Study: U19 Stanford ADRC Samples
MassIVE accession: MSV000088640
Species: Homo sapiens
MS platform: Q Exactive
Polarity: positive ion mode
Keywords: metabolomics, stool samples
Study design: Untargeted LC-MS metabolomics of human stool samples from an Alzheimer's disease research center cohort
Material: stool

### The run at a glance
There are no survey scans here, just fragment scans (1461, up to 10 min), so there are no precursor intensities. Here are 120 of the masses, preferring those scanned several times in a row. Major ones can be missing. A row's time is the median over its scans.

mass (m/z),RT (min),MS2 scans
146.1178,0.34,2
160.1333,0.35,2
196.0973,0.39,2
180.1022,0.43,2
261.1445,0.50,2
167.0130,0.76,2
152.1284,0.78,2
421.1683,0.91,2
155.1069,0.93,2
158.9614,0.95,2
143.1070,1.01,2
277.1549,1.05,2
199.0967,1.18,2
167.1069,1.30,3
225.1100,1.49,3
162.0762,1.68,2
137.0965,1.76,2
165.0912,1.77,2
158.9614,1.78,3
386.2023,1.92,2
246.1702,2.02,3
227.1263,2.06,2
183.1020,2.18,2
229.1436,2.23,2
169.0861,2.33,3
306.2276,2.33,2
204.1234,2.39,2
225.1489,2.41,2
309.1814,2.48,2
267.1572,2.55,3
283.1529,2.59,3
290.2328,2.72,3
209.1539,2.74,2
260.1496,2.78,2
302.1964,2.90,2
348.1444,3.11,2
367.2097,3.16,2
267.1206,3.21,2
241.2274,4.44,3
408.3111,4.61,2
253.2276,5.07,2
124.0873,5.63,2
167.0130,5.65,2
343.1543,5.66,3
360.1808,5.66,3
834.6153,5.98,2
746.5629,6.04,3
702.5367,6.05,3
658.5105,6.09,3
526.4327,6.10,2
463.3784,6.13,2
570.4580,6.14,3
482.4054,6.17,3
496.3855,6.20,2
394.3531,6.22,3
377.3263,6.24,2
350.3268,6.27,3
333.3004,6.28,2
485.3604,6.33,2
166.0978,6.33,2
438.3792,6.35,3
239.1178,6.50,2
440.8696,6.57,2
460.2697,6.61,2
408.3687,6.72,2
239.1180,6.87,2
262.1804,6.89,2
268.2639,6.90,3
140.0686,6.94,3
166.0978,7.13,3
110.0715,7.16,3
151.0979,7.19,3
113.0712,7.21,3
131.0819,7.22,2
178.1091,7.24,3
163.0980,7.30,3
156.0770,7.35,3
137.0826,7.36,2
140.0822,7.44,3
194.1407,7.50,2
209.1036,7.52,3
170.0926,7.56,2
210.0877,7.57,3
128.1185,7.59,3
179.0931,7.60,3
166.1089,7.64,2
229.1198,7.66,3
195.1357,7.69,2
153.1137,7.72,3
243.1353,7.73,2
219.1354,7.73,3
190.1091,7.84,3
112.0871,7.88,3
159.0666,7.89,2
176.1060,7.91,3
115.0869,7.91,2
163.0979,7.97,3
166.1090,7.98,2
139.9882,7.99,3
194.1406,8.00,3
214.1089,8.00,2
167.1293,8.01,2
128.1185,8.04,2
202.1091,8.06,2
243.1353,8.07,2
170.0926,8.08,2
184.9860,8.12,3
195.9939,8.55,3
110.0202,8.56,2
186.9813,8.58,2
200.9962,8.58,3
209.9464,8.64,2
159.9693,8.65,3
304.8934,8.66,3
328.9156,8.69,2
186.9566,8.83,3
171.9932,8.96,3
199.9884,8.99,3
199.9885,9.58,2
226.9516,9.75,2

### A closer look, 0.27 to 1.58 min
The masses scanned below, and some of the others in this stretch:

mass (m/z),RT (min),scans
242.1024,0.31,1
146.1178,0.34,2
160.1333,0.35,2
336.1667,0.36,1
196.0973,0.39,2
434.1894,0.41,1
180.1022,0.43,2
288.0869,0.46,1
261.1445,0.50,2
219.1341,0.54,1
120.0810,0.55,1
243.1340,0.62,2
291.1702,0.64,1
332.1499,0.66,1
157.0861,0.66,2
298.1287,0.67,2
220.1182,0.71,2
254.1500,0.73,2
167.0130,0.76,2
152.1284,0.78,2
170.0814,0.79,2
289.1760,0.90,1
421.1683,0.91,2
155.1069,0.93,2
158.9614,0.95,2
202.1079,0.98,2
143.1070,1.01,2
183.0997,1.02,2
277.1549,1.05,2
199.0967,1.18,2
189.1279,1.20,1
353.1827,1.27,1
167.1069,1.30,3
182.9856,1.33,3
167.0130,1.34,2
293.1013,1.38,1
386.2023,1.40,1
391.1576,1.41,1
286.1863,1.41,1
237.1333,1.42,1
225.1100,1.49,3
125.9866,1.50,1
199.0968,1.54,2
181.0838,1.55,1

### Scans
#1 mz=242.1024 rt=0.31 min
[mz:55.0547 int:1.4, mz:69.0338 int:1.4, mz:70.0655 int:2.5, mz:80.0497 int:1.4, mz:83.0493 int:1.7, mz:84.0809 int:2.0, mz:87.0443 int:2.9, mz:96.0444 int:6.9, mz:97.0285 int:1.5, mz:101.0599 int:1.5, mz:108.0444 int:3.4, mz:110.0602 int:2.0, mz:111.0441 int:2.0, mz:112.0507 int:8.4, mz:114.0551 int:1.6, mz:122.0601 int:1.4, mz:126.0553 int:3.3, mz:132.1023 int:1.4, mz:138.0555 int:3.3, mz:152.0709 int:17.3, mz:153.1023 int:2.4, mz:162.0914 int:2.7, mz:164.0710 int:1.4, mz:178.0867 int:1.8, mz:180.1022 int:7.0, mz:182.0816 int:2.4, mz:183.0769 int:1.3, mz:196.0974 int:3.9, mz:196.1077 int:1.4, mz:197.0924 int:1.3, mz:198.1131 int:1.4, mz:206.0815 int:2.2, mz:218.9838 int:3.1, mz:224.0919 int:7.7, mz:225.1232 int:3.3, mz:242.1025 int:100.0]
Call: The ion is C11H16NO5+.
Peak assignments:
  55.0547 C4H7+
  69.0338 C4H5O+
  70.0655 C4H8N+
  80.0497 C5H6N+
  83.0493 C5H7O+
  84.0809 C5H10N+
  87.0443 C4H7O2+
  96.0444 C5H6NO+
  97.0285 C5H5O2+
  101.0599 C5H9O2+
  108.0444 C6H6NO+
  110.0602 C6H8NO+
  111.0441 C6H7O2+
  122.0601 C7H8NO+
  126.0553 C6H8NO2+
  138.0555 C7H8NO2+
  152.0709 C8H10NO2+
  162.0914 C10H12NO+
  164.0710 C9H10NO2+
  178.0867 C10H12NO2+
  180.1022 C10H14NO2+
  182.0816 C9H12NO3+
  196.0974 C10H14NO3+
  198.1131 C10H16NO3+
  206.0815 C11H12NO3+
  224.0919 C11H14NO4+
  242.1025 C11H16NO5+ precursor

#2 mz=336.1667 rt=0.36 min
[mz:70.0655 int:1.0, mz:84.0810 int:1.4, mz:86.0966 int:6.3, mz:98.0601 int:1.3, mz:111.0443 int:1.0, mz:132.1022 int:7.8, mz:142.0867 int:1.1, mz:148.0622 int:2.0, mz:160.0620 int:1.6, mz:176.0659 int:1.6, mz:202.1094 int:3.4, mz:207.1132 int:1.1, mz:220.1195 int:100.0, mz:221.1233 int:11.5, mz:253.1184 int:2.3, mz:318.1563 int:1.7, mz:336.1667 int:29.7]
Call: Likely formula C15H21N5O4 ([M+H]+, ion C15H22N5O4+).
Peak assignments:
  86.0966 C5H12N+
  132.1022 C6H14NO2+
  220.1195 C10H14N5O+
  336.1667 C15H22N5O4+ precursor

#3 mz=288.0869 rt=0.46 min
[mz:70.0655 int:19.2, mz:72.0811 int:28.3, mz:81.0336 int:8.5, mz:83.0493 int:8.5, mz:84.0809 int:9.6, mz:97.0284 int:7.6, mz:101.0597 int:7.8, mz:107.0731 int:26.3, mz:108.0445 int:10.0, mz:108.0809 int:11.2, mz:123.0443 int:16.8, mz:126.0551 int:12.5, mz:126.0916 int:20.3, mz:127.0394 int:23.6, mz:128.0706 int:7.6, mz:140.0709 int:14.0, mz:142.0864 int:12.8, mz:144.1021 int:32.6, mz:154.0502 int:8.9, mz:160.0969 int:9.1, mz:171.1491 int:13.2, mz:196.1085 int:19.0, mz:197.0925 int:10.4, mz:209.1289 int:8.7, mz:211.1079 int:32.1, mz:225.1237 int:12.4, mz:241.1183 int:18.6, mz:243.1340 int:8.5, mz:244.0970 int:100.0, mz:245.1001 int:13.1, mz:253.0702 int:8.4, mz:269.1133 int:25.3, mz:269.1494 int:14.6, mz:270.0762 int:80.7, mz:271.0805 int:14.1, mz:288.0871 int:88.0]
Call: Likely formula C15H13NO5 ([M+H]+, ion C15H14NO5+).
Peak assignments:
  70.0655 C4H8N+
  81.0336 C5H5O+
  83.0493 C5H7O+
  97.0284 C5H5O2+
  101.0597 C5H9O2+
  107.0731 C7H9N+•
  108.0445 C6H6NO+
  108.0809 C7H10N+
  123.0443 C7H7O2+
  126.0551 C6H8NO2+
  127.0394 C6H7O3+
  140.0709 C7H10NO2+
  154.0502 C7H8NO3+
  244.0970 C14H14NO3+
  270.0762 C15H12NO4+
  288.0871 C15H14NO5+ precursor

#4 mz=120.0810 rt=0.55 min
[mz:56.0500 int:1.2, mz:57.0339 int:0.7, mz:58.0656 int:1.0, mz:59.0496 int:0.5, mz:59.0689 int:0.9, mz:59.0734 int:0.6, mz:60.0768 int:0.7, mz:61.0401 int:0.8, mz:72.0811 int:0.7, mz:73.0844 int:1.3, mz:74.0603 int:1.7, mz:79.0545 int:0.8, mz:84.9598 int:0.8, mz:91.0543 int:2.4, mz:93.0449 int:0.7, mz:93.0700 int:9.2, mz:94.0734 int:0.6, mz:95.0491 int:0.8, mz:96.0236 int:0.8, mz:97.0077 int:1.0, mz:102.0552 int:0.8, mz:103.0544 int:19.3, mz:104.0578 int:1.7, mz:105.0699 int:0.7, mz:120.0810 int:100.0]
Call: The ion is C8H10N+.
Peak assignments:
  56.0500 C3H6N+
  79.0545 C6H7+
  91.0543 C7H7+
  93.0700 C7H9+
  103.0544 C8H7+
  120.0810 C8H10N+ precursor

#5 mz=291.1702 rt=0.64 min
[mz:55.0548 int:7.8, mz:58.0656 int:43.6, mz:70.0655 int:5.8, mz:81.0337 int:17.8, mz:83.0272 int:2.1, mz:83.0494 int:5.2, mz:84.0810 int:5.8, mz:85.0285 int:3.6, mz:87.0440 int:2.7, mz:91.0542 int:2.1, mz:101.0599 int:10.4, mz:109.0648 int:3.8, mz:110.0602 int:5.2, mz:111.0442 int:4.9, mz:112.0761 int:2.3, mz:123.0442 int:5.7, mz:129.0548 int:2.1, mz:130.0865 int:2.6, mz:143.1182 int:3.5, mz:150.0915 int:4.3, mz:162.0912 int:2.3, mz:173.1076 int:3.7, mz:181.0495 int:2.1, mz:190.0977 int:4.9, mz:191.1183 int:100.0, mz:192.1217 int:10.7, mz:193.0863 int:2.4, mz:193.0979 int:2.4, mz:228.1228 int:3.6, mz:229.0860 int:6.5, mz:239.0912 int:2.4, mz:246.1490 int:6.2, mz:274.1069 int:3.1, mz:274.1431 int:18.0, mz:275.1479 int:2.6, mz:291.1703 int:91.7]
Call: Likely formula C16H22N2O3 ([M+H]+, ion C16H23N2O3+).
Peak assignments:
  55.0548 C4H7+
  58.0656 C3H8N+
  70.0655 C4H8N+
  81.0337 C5H5O+
  83.0494 C5H7O+
  84.0810 C5H10N+
  101.0599 C5H9O2+
  110.0602 C6H8NO+
  111.0442 C6H7O2+
  123.0442 C7H7O2+
  150.0915 C9H12NO+
  191.1183 C11H15N2O+
  246.1490 C15H20NO2+
  291.1703 C16H23N2O3+ precursor

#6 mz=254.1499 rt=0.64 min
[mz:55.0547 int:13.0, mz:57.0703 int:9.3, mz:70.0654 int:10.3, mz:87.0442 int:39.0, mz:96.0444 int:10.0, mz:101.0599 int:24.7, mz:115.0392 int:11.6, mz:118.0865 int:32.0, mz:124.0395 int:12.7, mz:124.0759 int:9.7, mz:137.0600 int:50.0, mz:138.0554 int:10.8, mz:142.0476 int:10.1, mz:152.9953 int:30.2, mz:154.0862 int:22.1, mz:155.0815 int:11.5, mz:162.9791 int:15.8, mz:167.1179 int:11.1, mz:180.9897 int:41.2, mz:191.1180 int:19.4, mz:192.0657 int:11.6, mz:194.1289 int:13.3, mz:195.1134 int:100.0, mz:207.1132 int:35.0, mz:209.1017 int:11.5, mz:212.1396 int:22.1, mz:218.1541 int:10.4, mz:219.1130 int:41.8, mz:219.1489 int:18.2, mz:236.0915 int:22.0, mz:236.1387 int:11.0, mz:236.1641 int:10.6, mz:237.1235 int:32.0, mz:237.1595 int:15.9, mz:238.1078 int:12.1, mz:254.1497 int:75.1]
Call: Tentative composition C12H20N3O3+.
Peak assignments:
  55.0547 C4H7+
  57.0703 C4H9+
  70.0654 C4H8N+
  87.0442 C4H7O2+
  96.0444 C5H6NO+
  101.0599 C5H9O2+
  115.0392 C5H7O3+
  118.0865 C5H12NO2+
  124.0395 C6H6NO2+
  124.0759 C7H10NO+
  137.0600 C8H9O2+
  138.0554 C7H8NO2+
  154.0862 C8H12NO2+
  155.0815 C7H11N2O2+
  167.1179 C9H15N2O+
  191.1180 C11H15N2O+
  194.1289 C10H16N3O+
  195.1134 C10H15N2O2+
  207.1132 C11H15N2O2+
  212.1396 C10H18N3O2+
  219.1130 C12H15N2O2+
  237.1235 C12H17N2O3+
  254.1497 C12H20N3O3+ precursor

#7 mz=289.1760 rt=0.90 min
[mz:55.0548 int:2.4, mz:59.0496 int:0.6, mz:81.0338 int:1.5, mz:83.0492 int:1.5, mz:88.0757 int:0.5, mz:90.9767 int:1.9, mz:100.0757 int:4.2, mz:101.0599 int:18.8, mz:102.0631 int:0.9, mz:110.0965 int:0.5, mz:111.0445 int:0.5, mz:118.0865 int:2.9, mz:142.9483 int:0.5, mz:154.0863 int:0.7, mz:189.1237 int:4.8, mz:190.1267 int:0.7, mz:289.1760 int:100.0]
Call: Level 3: related to the [M+H]+ ion of 4-aminovaleric acid betaine, CC(CCC(=O)[O-])[N+](C)(C)C, with +C5H7NO3 (+129.0426 Da). Formula C13H24N2O5, [M+H]+. Treat the relationship as a lead only.
Peak assignments:
  55.0548 C4H7+
  59.0496 C3H7O+
  83.0492 C5H7O+
  100.0757 C5H10NO+
  101.0599 C5H9O2+
  189.1237 C8H17N2O3+
  289.1760 C13H25N2O5+ precursor

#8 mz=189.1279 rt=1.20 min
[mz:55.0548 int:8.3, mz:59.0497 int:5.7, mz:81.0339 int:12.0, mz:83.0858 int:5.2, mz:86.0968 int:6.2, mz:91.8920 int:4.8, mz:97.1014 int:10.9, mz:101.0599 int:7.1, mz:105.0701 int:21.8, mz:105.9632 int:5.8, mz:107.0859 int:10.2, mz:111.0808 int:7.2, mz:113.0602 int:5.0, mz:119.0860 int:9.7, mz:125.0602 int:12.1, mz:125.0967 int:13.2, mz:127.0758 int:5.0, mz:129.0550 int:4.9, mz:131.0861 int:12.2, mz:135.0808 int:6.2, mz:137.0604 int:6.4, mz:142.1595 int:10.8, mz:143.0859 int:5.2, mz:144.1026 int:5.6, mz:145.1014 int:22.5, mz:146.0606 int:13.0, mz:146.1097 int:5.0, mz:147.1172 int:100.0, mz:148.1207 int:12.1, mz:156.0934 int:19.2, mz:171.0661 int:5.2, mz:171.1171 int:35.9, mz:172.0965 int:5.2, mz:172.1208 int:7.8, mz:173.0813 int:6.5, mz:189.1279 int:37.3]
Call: The ion is C13H17O+.
Peak assignments:
  55.0548 C4H7+
  59.0497 C3H7O+
  81.0339 C5H5O+
  83.0858 C6H11+
  97.1014 C7H13+
  105.0701 C8H9+
  107.0859 C8H11+
  111.0808 C7H11O+
  119.0860 C9H11+
  125.0967 C8H13O+
  131.0861 C10H11+
  135.0808 C9H11O+
  143.0859 C11H11+
  145.1014 C11H13+
  147.1172 C11H15+
  156.0934 C12H12+•
  171.1171 C13H15+
  189.1279 C13H17O+ precursor

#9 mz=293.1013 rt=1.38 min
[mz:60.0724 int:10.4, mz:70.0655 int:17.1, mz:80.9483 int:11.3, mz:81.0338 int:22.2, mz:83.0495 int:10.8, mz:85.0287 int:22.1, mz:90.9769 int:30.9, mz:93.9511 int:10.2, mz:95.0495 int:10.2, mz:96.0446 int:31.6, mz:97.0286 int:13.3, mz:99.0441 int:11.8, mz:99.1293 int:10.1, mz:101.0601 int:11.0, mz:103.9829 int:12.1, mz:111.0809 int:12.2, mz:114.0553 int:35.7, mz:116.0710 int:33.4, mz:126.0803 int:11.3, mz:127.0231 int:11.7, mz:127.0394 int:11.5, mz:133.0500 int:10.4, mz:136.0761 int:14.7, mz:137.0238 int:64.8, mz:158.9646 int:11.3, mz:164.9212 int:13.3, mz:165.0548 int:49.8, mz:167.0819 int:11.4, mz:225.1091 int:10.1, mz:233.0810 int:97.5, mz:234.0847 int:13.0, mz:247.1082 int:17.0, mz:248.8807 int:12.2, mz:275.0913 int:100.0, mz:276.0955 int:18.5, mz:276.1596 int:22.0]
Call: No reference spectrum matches. Formula: undetermined. Mass differences fit H2O to 275.0913, C2H4O2 to 233.0810. Small ions: 167.0819 C8H11N2O2+, 136.0761 C8H10NO+, 133.0500 C5H9O4+, 127.0394 C6H7O3+, 116.0710 C5H10NO2+, 114.0553 C5H8NO2+, 111.0809 C7H11O+, 101.0601 C5H9O2+, 99.0441 C5H7O2+, 97.0286 C5H5O2+, 96.0446 C5H6NO+, 95.0495 C6H7O+, 85.0287 C4H5O2+, 83.0495 C5H7O+, 81.0338 C5H5O+, 70.0655 C4H8N+. Often a marker: 70.0655 (proline immonium); isomers are possible.

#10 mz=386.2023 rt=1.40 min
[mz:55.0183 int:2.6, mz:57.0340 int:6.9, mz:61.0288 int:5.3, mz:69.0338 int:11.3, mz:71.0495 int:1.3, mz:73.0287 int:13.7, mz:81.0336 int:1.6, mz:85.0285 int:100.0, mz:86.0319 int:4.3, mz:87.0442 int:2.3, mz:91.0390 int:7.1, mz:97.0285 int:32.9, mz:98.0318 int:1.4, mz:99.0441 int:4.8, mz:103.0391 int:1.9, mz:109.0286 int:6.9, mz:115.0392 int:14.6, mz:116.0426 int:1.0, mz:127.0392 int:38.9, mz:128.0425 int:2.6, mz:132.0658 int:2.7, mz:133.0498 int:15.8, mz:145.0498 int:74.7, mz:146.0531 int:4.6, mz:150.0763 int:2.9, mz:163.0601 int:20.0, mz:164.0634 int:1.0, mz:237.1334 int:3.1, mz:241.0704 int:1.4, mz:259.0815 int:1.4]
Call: Likely formula C15H28O10 ([M+NH4]+, ion C15H32NO10+).
Structure candidates for C15H28O10 [M+NH4]+, most likely first:
  CCCCOC1OC(COC2OCC(O)C(O)C2O)C(O)C(O)C1O (in silico) (0.07)
  CCC(C)OC1OC(COC2OCC(O)C(O)C2O)C(O)C(O)C1O (in silico) (0.05)
  CC(C)COC1OC(COC2OCC(O)C(O)C2O)C(O)C(O)C1O (in silico) (0.04)
  none of these (0.84)
Peak assignments:
  57.0340 C3H5O+
  61.0288 C2H5O2+
  69.0338 C4H5O+
  73.0287 C3H5O2+
  85.0285 C4H5O2+
  91.0390 C3H7O3+
  97.0285 C5H5O2+
  99.0441 C5H7O2+
  109.0286 C6H5O2+
  115.0392 C5H7O3+
  127.0392 C6H7O3+
  133.0498 C5H9O4+
  145.0498 C6H9O4+
  163.0601 C6H11O5+

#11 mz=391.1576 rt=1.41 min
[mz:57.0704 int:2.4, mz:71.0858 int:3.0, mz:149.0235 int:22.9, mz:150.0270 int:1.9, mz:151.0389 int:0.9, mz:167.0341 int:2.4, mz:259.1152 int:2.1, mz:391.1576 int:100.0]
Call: Appears at about the same time as scan 10, and together they fit one molecule, C15H28O10, as [M+NH4]+ there and [M+Na]+ here. The ion is then C15H28NaO10+.
Peak assignments:
  57.0704 C4H9+
  71.0858 C5H11+
  149.0235 C8H5O3+
  167.0341 C8H7O4+
  259.1152 C10H20NaO6+
  391.1576 C15H28NaO10+ precursor

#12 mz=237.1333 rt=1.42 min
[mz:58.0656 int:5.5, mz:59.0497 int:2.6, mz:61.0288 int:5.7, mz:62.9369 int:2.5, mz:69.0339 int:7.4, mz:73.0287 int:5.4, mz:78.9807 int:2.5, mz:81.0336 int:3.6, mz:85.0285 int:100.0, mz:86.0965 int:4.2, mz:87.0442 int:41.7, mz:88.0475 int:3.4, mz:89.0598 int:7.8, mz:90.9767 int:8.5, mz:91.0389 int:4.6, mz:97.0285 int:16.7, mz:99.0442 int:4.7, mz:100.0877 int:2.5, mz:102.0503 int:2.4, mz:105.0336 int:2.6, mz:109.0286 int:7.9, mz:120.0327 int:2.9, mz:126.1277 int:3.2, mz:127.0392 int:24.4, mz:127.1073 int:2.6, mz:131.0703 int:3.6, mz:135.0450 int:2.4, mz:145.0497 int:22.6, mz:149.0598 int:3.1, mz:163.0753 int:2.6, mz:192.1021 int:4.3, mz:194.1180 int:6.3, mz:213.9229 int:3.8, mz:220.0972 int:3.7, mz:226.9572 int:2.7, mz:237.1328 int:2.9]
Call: Likely formula C10H20O6 ([M+H]+, ion C10H21O6+).
Structure candidates for C10H20O6 [M+H]+, most likely first:
  Butyl-a-glucopyranoside, CCCCOC1OC(CO)C(O)C(O)C1O (0.23)
  2-butoxy-5-[(1R)-1,2-dihydroxyethyl]oxolane-3,4-diol, CCCCOC1OC(C(O)CO)C(O)C1O (0.04)
  none of these (0.73)
Peak assignments:
  61.0288 C2H5O2+
  69.0339 C4H5O+
  73.0287 C3H5O2+
  85.0285 C4H5O2+
  87.0442 C4H7O2+
  89.0598 C4H9O2+
  91.0389 C3H7O3+
  97.0285 C5H5O2+
  99.0442 C5H7O2+
  109.0286 C6H5O2+
  127.0392 C6H7O3+
  237.1328 C10H21O6+ precursor

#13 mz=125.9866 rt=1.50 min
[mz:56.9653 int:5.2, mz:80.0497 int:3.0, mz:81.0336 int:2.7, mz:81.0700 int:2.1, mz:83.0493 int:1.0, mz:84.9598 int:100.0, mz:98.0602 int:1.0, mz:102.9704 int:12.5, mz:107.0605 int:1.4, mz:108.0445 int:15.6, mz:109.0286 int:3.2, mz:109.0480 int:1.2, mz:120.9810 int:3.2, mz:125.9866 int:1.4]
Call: Reads as calcium adduct ion (CaC3H4NO2+).

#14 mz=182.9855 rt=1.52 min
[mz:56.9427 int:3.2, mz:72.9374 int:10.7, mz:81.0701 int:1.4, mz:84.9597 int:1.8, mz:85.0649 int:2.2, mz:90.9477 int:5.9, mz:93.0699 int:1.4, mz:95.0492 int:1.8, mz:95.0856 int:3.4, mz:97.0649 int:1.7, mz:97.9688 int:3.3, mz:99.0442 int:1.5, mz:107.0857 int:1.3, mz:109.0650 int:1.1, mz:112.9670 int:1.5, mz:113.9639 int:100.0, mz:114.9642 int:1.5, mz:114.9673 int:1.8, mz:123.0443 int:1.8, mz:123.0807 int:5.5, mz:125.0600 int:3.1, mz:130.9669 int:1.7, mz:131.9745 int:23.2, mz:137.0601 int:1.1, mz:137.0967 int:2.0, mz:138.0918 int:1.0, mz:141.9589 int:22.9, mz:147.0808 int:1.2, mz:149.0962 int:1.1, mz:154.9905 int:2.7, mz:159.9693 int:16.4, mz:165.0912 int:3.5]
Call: Likely inorganic or metal-containing ion.

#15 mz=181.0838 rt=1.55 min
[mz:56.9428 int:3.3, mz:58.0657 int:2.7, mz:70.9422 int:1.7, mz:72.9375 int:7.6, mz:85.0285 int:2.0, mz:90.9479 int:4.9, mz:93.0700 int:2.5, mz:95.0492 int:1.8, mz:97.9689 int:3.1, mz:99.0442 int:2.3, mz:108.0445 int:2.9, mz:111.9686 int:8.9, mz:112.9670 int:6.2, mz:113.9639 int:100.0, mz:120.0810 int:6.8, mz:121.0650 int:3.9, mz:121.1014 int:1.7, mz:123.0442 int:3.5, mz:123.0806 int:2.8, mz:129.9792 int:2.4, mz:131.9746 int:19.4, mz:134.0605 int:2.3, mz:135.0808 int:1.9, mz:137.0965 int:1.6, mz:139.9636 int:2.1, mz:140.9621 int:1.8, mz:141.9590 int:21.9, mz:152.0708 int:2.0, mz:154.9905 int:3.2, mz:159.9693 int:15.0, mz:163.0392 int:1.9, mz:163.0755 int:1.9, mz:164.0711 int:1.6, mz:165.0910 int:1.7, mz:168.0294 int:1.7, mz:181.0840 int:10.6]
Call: The ion is C8H14NaO3+. Another ion of the same compound would help confirm this. Some main peaks are unassigned, so the spectrum may be mixed.

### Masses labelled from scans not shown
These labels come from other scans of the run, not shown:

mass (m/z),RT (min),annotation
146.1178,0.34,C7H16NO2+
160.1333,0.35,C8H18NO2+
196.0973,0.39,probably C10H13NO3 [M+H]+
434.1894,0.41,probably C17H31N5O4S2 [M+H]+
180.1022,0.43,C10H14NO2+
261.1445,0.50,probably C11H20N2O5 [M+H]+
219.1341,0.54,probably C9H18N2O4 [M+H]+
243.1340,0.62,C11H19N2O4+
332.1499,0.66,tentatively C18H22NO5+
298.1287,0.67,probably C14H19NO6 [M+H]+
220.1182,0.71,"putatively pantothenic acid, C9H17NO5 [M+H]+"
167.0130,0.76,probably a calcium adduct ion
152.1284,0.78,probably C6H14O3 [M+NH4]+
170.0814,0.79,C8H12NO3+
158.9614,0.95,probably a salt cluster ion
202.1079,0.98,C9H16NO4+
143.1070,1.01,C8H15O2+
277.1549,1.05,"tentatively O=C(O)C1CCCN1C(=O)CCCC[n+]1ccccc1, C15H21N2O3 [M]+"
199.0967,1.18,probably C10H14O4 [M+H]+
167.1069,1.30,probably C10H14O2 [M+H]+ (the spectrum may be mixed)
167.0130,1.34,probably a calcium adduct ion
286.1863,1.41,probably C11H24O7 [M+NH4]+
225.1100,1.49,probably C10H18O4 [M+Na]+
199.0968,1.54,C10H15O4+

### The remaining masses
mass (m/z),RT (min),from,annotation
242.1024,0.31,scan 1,C11H16NO5+
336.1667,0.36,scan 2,probably C15H21N5O4 [M+H]+
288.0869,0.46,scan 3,probably C15H13NO5 [M+H]+
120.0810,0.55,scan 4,C8H10N+
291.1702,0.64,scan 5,probably C16H22N2O3 [M+H]+
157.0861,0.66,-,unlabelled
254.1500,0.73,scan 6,tentatively C12H20N3O3+
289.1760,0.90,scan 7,probably C13H24N2O5 [M+H]+
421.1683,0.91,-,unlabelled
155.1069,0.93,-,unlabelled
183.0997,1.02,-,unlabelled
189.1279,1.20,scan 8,C13H17O+
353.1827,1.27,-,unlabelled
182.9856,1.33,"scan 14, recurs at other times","probably an inorganic or metal-containing ion (perhaps background, or a peak's tail)"
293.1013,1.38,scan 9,unlabelled
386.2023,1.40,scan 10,probably C15H28O10 [M+NH4]+
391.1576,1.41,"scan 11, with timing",probably [M+Na]+ of the molecule that gives 386.2023 (C15H28O10)
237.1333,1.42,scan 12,probably C10H20O6 [M+H]+
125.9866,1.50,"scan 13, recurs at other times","probably a calcium adduct ion (perhaps background, or a peak's tail)"
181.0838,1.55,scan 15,probably C8H14NaO3+ (the spectrum may be mixed)

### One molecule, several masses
- At 1.40 min, 2 masses probably come from one molecule, C15H28O10: 386.2023 [M+NH4]+ and 391.1576 [M+Na]+.